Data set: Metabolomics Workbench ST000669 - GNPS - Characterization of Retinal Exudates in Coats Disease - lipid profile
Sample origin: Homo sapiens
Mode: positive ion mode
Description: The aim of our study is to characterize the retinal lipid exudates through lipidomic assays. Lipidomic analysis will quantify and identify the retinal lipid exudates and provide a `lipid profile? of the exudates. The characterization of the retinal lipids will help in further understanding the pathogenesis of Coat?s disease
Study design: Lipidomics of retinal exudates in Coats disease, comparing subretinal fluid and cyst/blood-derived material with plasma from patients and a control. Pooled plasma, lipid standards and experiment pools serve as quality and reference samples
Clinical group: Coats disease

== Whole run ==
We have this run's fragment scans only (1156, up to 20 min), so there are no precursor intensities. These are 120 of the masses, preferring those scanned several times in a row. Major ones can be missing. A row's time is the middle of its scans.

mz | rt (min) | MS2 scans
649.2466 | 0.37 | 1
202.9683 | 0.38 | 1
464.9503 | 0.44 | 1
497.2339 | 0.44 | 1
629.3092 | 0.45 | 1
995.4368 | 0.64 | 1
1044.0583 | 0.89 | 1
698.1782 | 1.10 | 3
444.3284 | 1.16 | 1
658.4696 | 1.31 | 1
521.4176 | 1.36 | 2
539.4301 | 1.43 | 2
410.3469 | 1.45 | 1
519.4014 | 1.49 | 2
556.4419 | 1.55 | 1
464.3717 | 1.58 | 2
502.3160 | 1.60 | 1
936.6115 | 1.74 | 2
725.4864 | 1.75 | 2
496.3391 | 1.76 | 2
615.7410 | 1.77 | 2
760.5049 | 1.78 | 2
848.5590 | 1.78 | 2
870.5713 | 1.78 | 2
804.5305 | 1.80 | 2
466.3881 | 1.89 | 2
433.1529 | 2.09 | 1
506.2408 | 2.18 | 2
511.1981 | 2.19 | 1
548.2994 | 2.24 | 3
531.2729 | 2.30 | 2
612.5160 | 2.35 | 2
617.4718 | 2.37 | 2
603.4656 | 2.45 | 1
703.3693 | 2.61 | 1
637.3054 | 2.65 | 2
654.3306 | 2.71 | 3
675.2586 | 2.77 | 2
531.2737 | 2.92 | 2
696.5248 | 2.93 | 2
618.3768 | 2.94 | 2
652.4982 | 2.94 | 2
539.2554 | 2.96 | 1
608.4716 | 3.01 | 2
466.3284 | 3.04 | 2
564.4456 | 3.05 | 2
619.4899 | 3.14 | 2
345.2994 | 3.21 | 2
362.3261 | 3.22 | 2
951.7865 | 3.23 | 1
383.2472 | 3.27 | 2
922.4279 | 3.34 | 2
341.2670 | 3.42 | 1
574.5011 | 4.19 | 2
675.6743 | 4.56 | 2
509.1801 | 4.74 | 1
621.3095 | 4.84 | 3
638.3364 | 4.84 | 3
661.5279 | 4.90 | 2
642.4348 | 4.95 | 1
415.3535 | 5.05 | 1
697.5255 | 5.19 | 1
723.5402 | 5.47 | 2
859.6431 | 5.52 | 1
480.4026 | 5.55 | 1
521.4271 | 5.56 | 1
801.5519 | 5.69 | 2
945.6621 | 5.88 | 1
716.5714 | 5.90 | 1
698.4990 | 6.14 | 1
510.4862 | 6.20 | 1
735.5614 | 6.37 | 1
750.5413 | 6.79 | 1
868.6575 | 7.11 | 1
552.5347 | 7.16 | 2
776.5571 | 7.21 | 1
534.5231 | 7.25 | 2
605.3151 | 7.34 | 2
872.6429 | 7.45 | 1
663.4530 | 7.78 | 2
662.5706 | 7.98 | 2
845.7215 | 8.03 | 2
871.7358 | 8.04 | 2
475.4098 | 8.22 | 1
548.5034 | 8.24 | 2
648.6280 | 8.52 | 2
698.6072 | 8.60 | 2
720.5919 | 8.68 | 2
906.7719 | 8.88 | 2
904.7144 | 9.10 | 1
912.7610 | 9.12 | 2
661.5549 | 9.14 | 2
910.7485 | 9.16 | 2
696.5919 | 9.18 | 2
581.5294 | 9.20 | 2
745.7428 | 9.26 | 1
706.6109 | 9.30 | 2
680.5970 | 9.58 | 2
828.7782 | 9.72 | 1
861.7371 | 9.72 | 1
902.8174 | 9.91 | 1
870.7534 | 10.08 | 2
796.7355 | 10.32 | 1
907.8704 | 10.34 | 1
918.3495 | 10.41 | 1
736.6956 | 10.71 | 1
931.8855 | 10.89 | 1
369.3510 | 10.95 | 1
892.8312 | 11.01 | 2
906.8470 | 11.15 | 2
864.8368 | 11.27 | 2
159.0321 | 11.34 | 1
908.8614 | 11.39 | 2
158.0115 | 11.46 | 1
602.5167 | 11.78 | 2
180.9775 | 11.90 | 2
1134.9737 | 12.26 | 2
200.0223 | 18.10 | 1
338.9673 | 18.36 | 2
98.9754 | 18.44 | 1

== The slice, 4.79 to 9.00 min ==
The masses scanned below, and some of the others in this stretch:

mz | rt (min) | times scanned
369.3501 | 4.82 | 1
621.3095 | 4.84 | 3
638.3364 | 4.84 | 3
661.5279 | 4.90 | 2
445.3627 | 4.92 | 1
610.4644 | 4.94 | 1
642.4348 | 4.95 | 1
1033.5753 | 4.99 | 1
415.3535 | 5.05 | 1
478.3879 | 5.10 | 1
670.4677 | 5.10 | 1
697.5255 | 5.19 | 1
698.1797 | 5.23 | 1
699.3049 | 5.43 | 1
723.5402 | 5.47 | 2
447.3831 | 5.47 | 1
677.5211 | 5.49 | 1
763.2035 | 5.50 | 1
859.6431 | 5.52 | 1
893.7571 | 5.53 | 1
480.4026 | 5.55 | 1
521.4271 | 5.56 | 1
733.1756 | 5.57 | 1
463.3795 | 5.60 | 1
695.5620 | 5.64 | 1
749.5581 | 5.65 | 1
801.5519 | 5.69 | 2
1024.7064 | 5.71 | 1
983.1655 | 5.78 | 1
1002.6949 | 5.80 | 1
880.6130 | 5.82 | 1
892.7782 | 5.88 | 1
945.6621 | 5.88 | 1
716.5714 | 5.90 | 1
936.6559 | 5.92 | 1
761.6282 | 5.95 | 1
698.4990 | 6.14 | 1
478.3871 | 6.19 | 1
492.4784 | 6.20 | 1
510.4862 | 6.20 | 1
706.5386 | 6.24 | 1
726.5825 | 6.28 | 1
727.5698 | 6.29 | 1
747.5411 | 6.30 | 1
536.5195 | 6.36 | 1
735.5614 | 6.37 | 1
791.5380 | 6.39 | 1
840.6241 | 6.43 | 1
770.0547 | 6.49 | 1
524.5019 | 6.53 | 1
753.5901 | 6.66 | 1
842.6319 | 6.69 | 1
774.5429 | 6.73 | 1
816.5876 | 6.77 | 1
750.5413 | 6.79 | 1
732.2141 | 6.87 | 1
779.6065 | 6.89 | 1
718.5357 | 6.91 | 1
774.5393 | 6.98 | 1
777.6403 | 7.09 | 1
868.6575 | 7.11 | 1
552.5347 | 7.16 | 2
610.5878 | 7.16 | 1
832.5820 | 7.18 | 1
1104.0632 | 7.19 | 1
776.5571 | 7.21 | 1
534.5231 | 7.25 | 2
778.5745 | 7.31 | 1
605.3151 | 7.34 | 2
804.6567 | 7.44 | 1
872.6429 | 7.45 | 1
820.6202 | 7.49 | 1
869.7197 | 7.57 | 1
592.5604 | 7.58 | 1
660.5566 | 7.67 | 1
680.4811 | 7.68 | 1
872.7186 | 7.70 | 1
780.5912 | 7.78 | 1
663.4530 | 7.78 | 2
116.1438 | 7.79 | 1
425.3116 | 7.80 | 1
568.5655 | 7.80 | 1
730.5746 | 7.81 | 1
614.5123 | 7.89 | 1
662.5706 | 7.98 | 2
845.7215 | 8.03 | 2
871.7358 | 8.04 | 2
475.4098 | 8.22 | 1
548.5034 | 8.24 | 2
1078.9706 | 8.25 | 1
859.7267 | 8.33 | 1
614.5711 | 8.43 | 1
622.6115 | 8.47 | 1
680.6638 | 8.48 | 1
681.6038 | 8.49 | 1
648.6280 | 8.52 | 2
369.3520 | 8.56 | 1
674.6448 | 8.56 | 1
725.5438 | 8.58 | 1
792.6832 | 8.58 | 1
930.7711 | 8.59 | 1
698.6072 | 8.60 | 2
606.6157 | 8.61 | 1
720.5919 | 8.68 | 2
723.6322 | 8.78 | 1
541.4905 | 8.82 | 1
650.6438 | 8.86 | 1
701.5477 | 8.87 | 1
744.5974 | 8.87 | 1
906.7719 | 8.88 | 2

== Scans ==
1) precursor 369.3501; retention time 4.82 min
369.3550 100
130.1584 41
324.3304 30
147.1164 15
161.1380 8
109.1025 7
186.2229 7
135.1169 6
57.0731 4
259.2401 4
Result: Losses from the precursor: CH3NO to 324.3304. Small ions: 147.1164 C11H15+, 135.1169 C10H15+, 130.1584 C8H20N+. No formula scored well. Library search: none.

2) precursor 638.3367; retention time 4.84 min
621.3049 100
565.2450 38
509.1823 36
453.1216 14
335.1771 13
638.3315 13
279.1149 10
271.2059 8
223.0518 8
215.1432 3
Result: Best ion formula, uncertain: C33H54NO7P2+. Estimated probability 0.59.
Ranked candidates for C33H50O7P2 [M+NH4]+: CC(C)(C)c1ccc(OP2OCC3(CO2)COP(=O)(Oc2ccc(C(C)(C)C)cc2C(C)(C)C)OC3)c(C(C)(C)C)c1 0.39; none of these 0.61
Peaks: m/z 638.3315 precursor; m/z 565.2450 C29H43O7P2+; m/z 509.1823 C25H35O7P2+; m/z 453.1216 C21H27O7P2+; m/z 271.2059 C19H27O+; m/z 223.0518 C11H12O3P+

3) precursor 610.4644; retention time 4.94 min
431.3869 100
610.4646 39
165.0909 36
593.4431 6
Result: [M+NH4]+ of C35H60O7; a weak lead is Cc1c(C)c2c(c(C)c1OC1OC(CO)C(O)C(O)C1O)CCC(C)(CCCC(C)CCCC(C)CCCC(C)C)O2 or something close to it. Estimated probability 0.68. Class: Prenol lipids.
Peaks: m/z 610.4646 precursor; m/z 593.4431 C35H61O7+; m/z 431.3869 C29H51O2+; m/z 165.0909 C10H13O2+

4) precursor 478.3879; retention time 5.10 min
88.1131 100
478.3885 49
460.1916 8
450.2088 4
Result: Best ion formula, uncertain: C29H52NO4+. Estimated probability 0.87.
Peaks: m/z 478.3885 precursor; m/z 88.1131 C5H14N+

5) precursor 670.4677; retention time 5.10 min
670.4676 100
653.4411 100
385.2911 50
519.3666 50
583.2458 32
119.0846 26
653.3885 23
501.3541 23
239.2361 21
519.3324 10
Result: Best ion formula, uncertain: C40H64NO7+. Estimated probability 0.62.
Peaks: m/z 670.4676 precursor; m/z 653.4411 C40H61O7+; m/z 519.3666 C31H51O6+; m/z 519.3324 C30H47O7+; m/z 501.3541 C31H49O5+; m/z 239.2361 C16H31O+; m/z 119.0846 C9H11+

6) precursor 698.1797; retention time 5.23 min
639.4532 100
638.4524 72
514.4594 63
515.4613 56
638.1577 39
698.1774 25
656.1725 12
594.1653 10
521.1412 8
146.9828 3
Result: Losses from the precursor: C2H2O to 656.1725, C2H4O2 to 638.1577. No formula scored well. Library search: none.

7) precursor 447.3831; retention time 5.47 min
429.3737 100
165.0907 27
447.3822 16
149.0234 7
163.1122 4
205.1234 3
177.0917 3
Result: [M+H]+ of C29H50O3; a weak lead is Tocopherylquinone, CC1=C(C)C(=O)C(CCC(C)(O)CCCC(C)CCCC(C)CCCC(C)C)=C(C)C1=O or something close to it. Estimated probability 0.57. Class: Prenol lipids.
Peaks: m/z 447.3822 precursor; m/z 429.3737 C29H49O2+; m/z 165.0907 C10H13O2+; m/z 163.1122 C11H15O+

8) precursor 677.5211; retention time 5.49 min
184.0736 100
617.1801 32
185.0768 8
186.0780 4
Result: C36H74N2O7P+; most likely C36H70NO7P as [M+NH4]+. No structure assigned. Estimated probability 0.79.
Peaks: m/z 184.0736 C5H15NO4P+

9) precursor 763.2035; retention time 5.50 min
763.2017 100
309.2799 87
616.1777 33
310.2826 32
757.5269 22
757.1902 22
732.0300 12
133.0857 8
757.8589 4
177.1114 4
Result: Best ion formula, uncertain: C33H40NaO19+.

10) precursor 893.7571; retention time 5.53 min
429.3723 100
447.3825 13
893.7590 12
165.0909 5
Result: Elutes with scan 7, and together they fit one molecule, C29H50O3, as [M+H]+ there and [2M+H]+ here. So this ion is probably C58H101O6+.
Peaks: m/z 893.7590 precursor; m/z 447.3825 C29H51O3+; m/z 429.3723 C29H49O2+; m/z 165.0909 C10H13O2+

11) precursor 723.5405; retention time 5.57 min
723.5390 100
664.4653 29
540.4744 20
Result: A weak lead: SM 34:2;O2, C39H77N2O6P, [M+Na]+. Estimated probability 0.55.
Peaks: m/z 723.5390 precursor; m/z 664.4653 C36H68NNaO6P+

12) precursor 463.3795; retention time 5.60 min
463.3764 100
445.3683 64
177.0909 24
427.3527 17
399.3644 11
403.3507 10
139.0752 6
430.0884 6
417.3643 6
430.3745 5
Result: Losses from the precursor: H2O to 445.3683, CH2O2 + H2O to 399.3644. Formula candidates: C29H51O4+ 0.71. If right, neutral C29H50O4, [M+H]+. Assuming C29H51O4+: assigned ions: 445.3683 C29H49O3+, 399.3644 C28H47O+, 177.0909 C11H13O2+, 139.0752 C8H11O2+. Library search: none.

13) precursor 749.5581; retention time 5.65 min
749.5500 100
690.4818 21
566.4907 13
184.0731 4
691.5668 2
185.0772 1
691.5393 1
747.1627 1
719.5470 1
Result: Formula candidates: C43H78N2O6P+ 0.12. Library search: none.

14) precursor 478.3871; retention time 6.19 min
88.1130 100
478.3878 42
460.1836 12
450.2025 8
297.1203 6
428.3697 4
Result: Small ions: 88.1130 C5H14N+. Formula candidates: C29H52NO4+ 0.13. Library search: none.

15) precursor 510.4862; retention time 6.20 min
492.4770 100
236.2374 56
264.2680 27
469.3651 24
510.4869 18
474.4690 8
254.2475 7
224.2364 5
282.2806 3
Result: A weak lead: Cer 32:1;O2, C32H63NO3, [M+H]+. Estimated probability 0.65.
Peaks: m/z 510.4869 precursor; m/z 492.4770 C32H62NO2+; m/z 474.4690 C32H60NO+; m/z 264.2680 C18H34N+; m/z 254.2475 C16H32NO+; m/z 236.2374 C16H30N+; m/z 224.2364 C15H30N+

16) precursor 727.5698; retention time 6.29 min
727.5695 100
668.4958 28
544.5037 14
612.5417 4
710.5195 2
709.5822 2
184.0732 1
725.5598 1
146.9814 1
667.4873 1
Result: C39H81N2NaO6P+; most likely C39H81N2O6P as [M+Na]+. No structure assigned. Estimated probability 0.90. Class: Sphingolipids.
Peaks: m/z 727.5695 precursor; m/z 668.4958 C36H72NNaO6P+; m/z 612.5417 C35H76NNaO3P+

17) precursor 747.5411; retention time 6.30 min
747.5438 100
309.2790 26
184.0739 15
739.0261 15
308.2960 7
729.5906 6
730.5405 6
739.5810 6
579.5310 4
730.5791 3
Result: Best ion formula, uncertain: C43H76N2O6P+. Estimated probability 0.76.
Peaks: m/z 747.5438 precursor; m/z 730.5405 C43H75N2O5P+•; m/z 309.2790 C20H37O2+; m/z 308.2960 C20H38NO+; m/z 184.0739 C5H15NO4P+

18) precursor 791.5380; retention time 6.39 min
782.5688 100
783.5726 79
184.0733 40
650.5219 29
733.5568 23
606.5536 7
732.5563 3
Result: Best ion formula, uncertain: C45H77NO8P+. What was isolated is the M+1 isotope of that ion.

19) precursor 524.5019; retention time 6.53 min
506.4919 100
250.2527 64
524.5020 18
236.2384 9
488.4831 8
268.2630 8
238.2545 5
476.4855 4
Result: A weak lead: Cer 33:1;O2, C33H65NO3, [M+H]+. Estimated probability 0.52.
Peaks: m/z 524.5020 precursor; m/z 506.4919 C33H64NO2+; m/z 488.4831 C33H62NO+; m/z 476.4855 C32H62NO+; m/z 268.2630 C17H34NO+; m/z 250.2527 C17H32N+; m/z 236.2384 C16H30N+

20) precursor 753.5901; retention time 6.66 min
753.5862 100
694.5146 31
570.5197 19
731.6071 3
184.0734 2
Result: Likely the lipid SM 36:1;O2 (C41H83N2O6P, [M+Na]+). Estimated probability 0.90.
Peaks: m/z 753.5862 precursor; m/z 694.5146 C38H74NNaO6P+

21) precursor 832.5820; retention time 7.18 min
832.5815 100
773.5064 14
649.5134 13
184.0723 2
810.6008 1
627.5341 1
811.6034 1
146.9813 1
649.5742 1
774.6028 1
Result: C46H84NNaO8P+; most likely C46H84NO8P as [M+Na]+. No structure assigned. Estimated probability 0.80. Class: Glycerophospholipids.
Peaks: m/z 832.5815 precursor; m/z 773.5064 C43H75NaO8P+; m/z 146.9813 C2H5NaO4P+

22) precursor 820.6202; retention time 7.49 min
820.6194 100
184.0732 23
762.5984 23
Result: C48H87NO7P+; most likely C48H86NO7P as [M+H]+. No structure assigned. Estimated probability 0.83. Class: Glycerophospholipids.
Peaks: m/z 820.6194 precursor; m/z 184.0732 C5H15NO4P+

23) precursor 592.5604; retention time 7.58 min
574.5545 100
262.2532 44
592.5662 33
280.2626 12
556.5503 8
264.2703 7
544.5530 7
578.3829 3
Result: A weak lead: Cer 38:2;O2, C38H73NO3, [M+H]+. Estimated probability 0.59.
Peaks: m/z 592.5662 precursor; m/z 574.5545 C38H72NO2+; m/z 280.2626 C18H34NO+; m/z 262.2532 C18H32N+

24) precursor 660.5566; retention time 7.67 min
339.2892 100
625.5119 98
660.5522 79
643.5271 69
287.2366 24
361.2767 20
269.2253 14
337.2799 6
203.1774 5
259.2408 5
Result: C41H74NO5+; most likely C41H70O5 as [M+NH4]+. No structure assigned. Estimated probability 0.99. Class: Glycerolipids.
Peaks: m/z 660.5522 precursor; m/z 643.5271 C41H71O5+; m/z 361.2767 C26H35N+•; m/z 339.2892 C21H39O3+; m/z 287.2366 C20H31O+; m/z 269.2253 C20H29+; m/z 259.2408 C19H31+

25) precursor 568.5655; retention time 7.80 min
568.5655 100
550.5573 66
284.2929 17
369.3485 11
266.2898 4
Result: Likely inorganic or metal-containing ion. Estimated probability 0.80.

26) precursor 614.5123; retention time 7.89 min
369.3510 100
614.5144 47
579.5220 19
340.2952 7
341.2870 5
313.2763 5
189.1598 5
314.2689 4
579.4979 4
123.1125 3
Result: Best ion formula, uncertain: C39H68NO4+. Estimated probability 0.56.
Ranked candidates: CCOC(=O)CCCCN(C(=O)OC(C)(C)C)C1CCC2(C)C(=CCC3C2CCC2(C)C(C(C)CCCC(C)C)CCC32)C1 as [M+H]+ 0.08; CCC(C)C(=O)OC1CCC(C(=O)OC2CCC3(C)C(=CCC4C3CCC3(C)C(C(C)CCCC(C)C)CCC43)C2)CC1 as [M+NH4]+ 0.05; none of these 0.87
Peaks: m/z 614.5144 precursor; m/z 369.3510 C27H45+

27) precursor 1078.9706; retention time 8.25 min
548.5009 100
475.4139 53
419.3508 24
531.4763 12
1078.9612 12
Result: Composition C70H128NO6+; not identified further. This ion alone may not settle the call.

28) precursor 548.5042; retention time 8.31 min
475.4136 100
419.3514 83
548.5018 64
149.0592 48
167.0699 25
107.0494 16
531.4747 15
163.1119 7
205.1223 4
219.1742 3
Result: [M+NH4]+ of C35H62O3; a weak lead is Irganox 1076, CCCCCCCCCCCCCCCCCCOC(=O)CCc1cc(C(C)(C)C)c(O)c(C(C)(C)C)c1 or something close to it. Estimated probability 0.53. Class: Fatty Acyls.
Peaks: m/z 548.5018 precursor; m/z 531.4747 C35H63O3+; m/z 475.4136 C31H55O3+; m/z 419.3514 C27H47O3+; m/z 167.0699 C9H11O3+; m/z 163.1119 C11H15O+; m/z 149.0592 C9H9O2+; m/z 107.0494 C7H7O+

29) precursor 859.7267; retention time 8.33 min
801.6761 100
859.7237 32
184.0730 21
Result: A weak lead: SM 44:1;O3, C49H99N2O7P, [M+H]+. Estimated probability 0.67.
Peaks: m/z 859.7237 precursor; m/z 801.6761 C47H94O7P+; m/z 184.0730 C5H15NO4P+

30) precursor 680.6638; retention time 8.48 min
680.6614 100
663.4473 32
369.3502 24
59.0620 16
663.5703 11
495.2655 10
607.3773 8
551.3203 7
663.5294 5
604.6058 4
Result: No formula scored well. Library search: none.

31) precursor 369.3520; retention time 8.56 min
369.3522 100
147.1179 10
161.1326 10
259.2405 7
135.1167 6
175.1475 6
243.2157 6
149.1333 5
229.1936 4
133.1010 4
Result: Composition C27H45+; not identified further.

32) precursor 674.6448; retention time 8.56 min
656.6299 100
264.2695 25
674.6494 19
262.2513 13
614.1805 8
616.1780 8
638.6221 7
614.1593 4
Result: A weak lead: Cer 44:3;O2, C44H83NO3, [M+H]+. Estimated probability 0.52.
Peaks: m/z 674.6494 precursor; m/z 656.6299 C44H82NO2+; m/z 638.6221 C44H80NO+; m/z 264.2695 C18H34N+; m/z 262.2513 C18H32N+

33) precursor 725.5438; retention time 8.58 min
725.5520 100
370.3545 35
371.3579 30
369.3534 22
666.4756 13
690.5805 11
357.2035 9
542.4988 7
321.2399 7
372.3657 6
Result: Best ion formula, uncertain: C47H74NaO4+. Estimated probability 0.59.
Ranked candidates for C47H74O4 [M+Na]+: CCCCCC(O)C=CC1C(=O)C=CC1CC=CCCCC(=O)OC1CCC2(C)C(=CCC3C2CCC2(C)C(C(C)CCCC(C)C)CCC32)C1 0.46; none of these 0.54
Peaks: m/z 725.5520 precursor; m/z 369.3534 C27H45+; m/z 321.2399 C18H34NaO3+

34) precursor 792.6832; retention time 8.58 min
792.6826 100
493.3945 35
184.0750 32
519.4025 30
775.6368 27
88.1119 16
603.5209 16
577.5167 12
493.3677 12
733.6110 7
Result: Losses from the precursor: C3H9N to 733.6110. Small ions: 88.1119 C5H14N+. No formula scored well. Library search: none.

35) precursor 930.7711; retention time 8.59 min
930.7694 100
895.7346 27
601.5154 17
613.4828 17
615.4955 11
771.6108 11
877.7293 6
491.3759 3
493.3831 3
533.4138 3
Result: C57H104NO8+; most likely C57H100O8 as [M+NH4]+. No structure assigned. Estimated probability 0.92. Class: Glycerolipids.
Peaks: m/z 930.7694 precursor; m/z 895.7346 C57H99O7+; m/z 877.7293 C57H97O6+; m/z 771.6108 C48H83O7+; m/z 615.4955 C39H67O5+; m/z 613.4828 C39H65O5+; m/z 601.5154 C39H69O4+; m/z 493.3831 C37H49+

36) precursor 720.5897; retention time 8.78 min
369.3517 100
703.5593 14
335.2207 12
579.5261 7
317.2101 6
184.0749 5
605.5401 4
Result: [M+NH4]+ of C47H74O4; best candidate, uncertain: CCCCCC(O)C=CC1C(=O)C=CC1CC=CCCCC(=O)OC1CCC2(C)C(=CCC3C2CCC2(C)C(C(C)CCCC(C)C)CCC32)C1. Estimated probability 0.61. Class: Steroids and steroid derivatives.
Ranked candidates for C47H74O4 [M+NH4]+: CCCCCC(O)C=CC1C(=O)C=CC1CC=CCCCC(=O)OC1CCC2(C)C(=CCC3C2CCC2(C)C(C(C)CCCC(C)C)CCC32)C1 0.61; none of these 0.39
Peaks: m/z 369.3517 C27H45+; m/z 335.2207 C20H31O4+; m/z 317.2101 C20H29O3+; m/z 184.0749 C12H10NO+

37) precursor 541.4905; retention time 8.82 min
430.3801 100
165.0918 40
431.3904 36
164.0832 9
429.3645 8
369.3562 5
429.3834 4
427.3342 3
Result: Formula candidates: C32H65N2O4+ 0.27. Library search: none.

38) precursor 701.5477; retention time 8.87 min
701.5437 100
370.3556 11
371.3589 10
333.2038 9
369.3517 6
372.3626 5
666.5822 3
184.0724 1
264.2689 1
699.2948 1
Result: Best ion formula, uncertain: C45H74NaO4+. Estimated probability 0.67. Class: Steroids and steroid derivatives. This ion alone may not settle the call.
Peaks: m/z 701.5437 precursor; m/z 369.3517 C27H45+

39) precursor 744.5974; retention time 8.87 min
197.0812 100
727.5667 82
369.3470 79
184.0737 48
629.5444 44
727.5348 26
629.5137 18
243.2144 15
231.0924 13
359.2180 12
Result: No formula scored well. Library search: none.

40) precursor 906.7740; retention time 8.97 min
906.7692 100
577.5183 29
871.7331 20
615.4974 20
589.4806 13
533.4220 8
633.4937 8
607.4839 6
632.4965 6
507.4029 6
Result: Best ion formula, uncertain: C55H104NO8+. Estimated probability 0.82.
Peaks: m/z 906.7692 precursor; m/z 871.7331 C55H99O7+; m/z 633.4937 C38H67NO6+•; m/z 632.4965 C39H68O6+•; m/z 607.4839 C36H65NO6+•; m/z 589.4806 C37H65O5+; m/z 577.5183 C37H69O4+; m/z 533.4220 C33H57O5+; m/z 507.4029 C31H55O5+

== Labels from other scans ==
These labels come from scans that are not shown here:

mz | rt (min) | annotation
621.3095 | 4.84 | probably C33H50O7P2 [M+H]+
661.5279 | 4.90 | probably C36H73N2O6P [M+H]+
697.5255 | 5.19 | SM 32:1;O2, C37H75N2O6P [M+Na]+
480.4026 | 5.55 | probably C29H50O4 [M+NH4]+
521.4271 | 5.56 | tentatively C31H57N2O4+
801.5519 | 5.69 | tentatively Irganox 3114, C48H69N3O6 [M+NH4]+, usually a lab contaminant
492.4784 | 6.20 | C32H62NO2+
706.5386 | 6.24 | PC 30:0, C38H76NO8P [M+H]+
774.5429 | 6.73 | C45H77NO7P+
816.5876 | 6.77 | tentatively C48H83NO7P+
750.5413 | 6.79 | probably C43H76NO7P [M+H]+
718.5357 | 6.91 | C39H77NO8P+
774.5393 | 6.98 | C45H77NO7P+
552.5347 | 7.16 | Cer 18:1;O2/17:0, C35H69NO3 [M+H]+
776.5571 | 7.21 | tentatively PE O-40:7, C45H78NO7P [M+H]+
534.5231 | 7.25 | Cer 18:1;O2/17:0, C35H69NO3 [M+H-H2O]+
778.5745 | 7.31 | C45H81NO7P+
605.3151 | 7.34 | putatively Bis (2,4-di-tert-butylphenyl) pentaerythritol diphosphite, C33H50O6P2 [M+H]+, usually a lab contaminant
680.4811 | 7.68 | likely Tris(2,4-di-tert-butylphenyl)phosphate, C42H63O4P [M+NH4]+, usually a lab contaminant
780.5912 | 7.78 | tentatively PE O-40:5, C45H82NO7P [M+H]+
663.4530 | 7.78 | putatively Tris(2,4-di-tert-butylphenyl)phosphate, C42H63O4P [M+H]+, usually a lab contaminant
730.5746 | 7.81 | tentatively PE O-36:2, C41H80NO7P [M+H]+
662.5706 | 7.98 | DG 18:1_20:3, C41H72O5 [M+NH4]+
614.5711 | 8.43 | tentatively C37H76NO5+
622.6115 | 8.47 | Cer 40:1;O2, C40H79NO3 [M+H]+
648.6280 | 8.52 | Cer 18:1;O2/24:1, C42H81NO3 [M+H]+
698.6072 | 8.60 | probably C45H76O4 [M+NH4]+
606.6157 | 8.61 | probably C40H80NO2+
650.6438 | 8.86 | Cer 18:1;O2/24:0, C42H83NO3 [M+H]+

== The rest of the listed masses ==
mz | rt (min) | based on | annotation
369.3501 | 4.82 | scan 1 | unknown
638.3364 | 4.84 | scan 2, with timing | probably [M+NH4]+ of the molecule that gives 621.3095 (C33H50O7P2)
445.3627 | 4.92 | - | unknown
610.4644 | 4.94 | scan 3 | tentatively Cc1c(C)c2c(c(C)c1OC1OC(CO)C(O)C(O)C1O)CCC(C)(CCCC(C)CCCC(C)CCCC(C)C)O2 or an isomer, C35H60O7 [M+NH4]+
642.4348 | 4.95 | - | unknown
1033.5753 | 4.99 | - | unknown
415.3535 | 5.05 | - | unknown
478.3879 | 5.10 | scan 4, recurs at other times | tentatively C29H52NO4+ (perhaps background, or a peak's tail)
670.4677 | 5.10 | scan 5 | tentatively C40H64NO7+
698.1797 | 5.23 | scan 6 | unknown
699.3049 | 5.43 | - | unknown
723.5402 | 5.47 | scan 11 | tentatively SM 34:2;O2, C39H77N2O6P [M+Na]+
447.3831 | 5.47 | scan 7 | tentatively Tocopherylquinone or an isomer, C29H50O3 [M+H]+
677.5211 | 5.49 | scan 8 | probably C36H70NO7P [M+NH4]+
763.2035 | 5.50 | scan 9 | tentatively C33H40NaO19+
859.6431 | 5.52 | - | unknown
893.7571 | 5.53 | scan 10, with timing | probably [2M+H]+ of the molecule that gives 447.3831 (tentatively Tocopherylquinone or an isomer)
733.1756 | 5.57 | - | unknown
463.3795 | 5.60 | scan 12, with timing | probably [M+H]+ of the molecule that gives 480.4026 (C29H50O4)
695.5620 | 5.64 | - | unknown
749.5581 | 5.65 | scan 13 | unknown
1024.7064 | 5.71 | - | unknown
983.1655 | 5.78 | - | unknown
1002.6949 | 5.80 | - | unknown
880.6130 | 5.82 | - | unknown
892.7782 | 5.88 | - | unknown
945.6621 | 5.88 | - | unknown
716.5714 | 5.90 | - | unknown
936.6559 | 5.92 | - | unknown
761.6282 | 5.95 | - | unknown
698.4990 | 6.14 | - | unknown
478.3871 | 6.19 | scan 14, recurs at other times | unknown (perhaps background, or a peak's tail)
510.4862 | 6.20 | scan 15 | tentatively Cer 32:1;O2, C32H63NO3 [M+H]+
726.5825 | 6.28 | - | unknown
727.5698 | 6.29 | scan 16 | probably C39H81N2O6P [M+Na]+
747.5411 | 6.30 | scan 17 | tentatively C43H76N2O6P+
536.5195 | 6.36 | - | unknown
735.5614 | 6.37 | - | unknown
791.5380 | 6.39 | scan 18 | perhaps an isotope peak of C45H77NO8P+
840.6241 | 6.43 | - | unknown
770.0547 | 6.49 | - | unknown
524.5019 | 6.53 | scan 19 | tentatively Cer 33:1;O2, C33H65NO3 [M+H]+
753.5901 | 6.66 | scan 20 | likely SM 36:1;O2, C41H83N2O6P [M+Na]+
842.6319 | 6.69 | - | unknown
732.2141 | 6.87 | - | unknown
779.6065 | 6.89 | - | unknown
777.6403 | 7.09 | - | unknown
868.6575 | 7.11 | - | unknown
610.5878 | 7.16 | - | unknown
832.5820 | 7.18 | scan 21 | probably C46H84NO8P [M+Na]+
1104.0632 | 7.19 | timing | probably [2M+H]+ of the molecule that gives 552.5347 (Cer 18:1;O2/17:0)
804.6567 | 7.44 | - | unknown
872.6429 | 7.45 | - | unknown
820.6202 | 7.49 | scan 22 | probably C48H86NO7P [M+H]+
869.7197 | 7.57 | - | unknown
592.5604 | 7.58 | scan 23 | tentatively Cer 38:2;O2, C38H73NO3 [M+H]+
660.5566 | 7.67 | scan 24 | probably C41H70O5 [M+NH4]+
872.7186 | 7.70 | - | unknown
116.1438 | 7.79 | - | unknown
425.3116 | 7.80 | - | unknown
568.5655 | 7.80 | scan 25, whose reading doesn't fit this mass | unknown
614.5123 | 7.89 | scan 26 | tentatively C39H68NO4+
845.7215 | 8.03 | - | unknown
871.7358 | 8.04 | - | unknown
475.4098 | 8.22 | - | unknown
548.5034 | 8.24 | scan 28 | tentatively Irganox 1076 or an isomer, C35H62O3 [M+NH4]+, usually a lab contaminant
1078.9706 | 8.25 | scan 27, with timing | probably [2M+NH4]+ of the molecule that gives 548.5034 (tentatively Irganox 1076 or an isomer), usually a lab contaminant
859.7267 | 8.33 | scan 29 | tentatively SM 44:1;O3, C49H99N2O7P [M+H]+
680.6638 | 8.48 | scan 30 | unknown
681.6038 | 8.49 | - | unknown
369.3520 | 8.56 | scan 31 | probably C27H45+
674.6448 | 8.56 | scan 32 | tentatively Cer 44:3;O2, C44H83NO3 [M+H]+
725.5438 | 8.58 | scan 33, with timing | tentatively C47H74NaO4+, though it may just be [M+2Na-H]+ of the molecule that gives 698.6072 (C45H76O4)
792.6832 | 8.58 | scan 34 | unknown
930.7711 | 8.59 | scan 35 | probably C57H100O8 [M+NH4]+
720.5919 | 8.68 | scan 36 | tentatively CCCCCC(O)C=CC1C(=O)C=CC1CC=CCCCC(=O)OC1CCC2(C)C(=CCC3C2CCC2(C)C(C(C)CCCC(C)C)CCC32)C1, C47H74O4 [M+NH4]+
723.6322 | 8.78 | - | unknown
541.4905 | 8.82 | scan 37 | unknown
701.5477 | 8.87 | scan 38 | tentatively C45H74NaO4+
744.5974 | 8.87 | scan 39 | unknown
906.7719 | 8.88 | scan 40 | tentatively C55H104NO8+

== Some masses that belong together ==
- At 4.84 min, 2 masses probably come from one molecule, C33H50O7P2: 621.3095 [M+H]+ and 638.3364 [M+NH4]+.
- At 5.47 min, 2 masses probably come from one molecule, tentatively Tocopherylquinone or an isomer (C29H50O3): 447.3831 [M+H]+ and 893.7571 [2M+H]+.
- At 5.55 min, 2 masses probably come from one molecule, C29H50O4: 480.4026 [M+NH4]+ and 463.3795 [M+H]+.
- At 7.16 min, 2 masses probably come from one molecule, Cer 18:1;O2/17:0 (C35H69NO3): 552.5347 [M+H]+ and 1104.0632 [2M+H]+.
- At 8.24 min, 2 masses probably come from one molecule, tentatively Irganox 1076 or an isomer (C35H62O3), usually a lab contaminant: 548.5034 [M+NH4]+ and 1078.9706 [2M+NH4]+.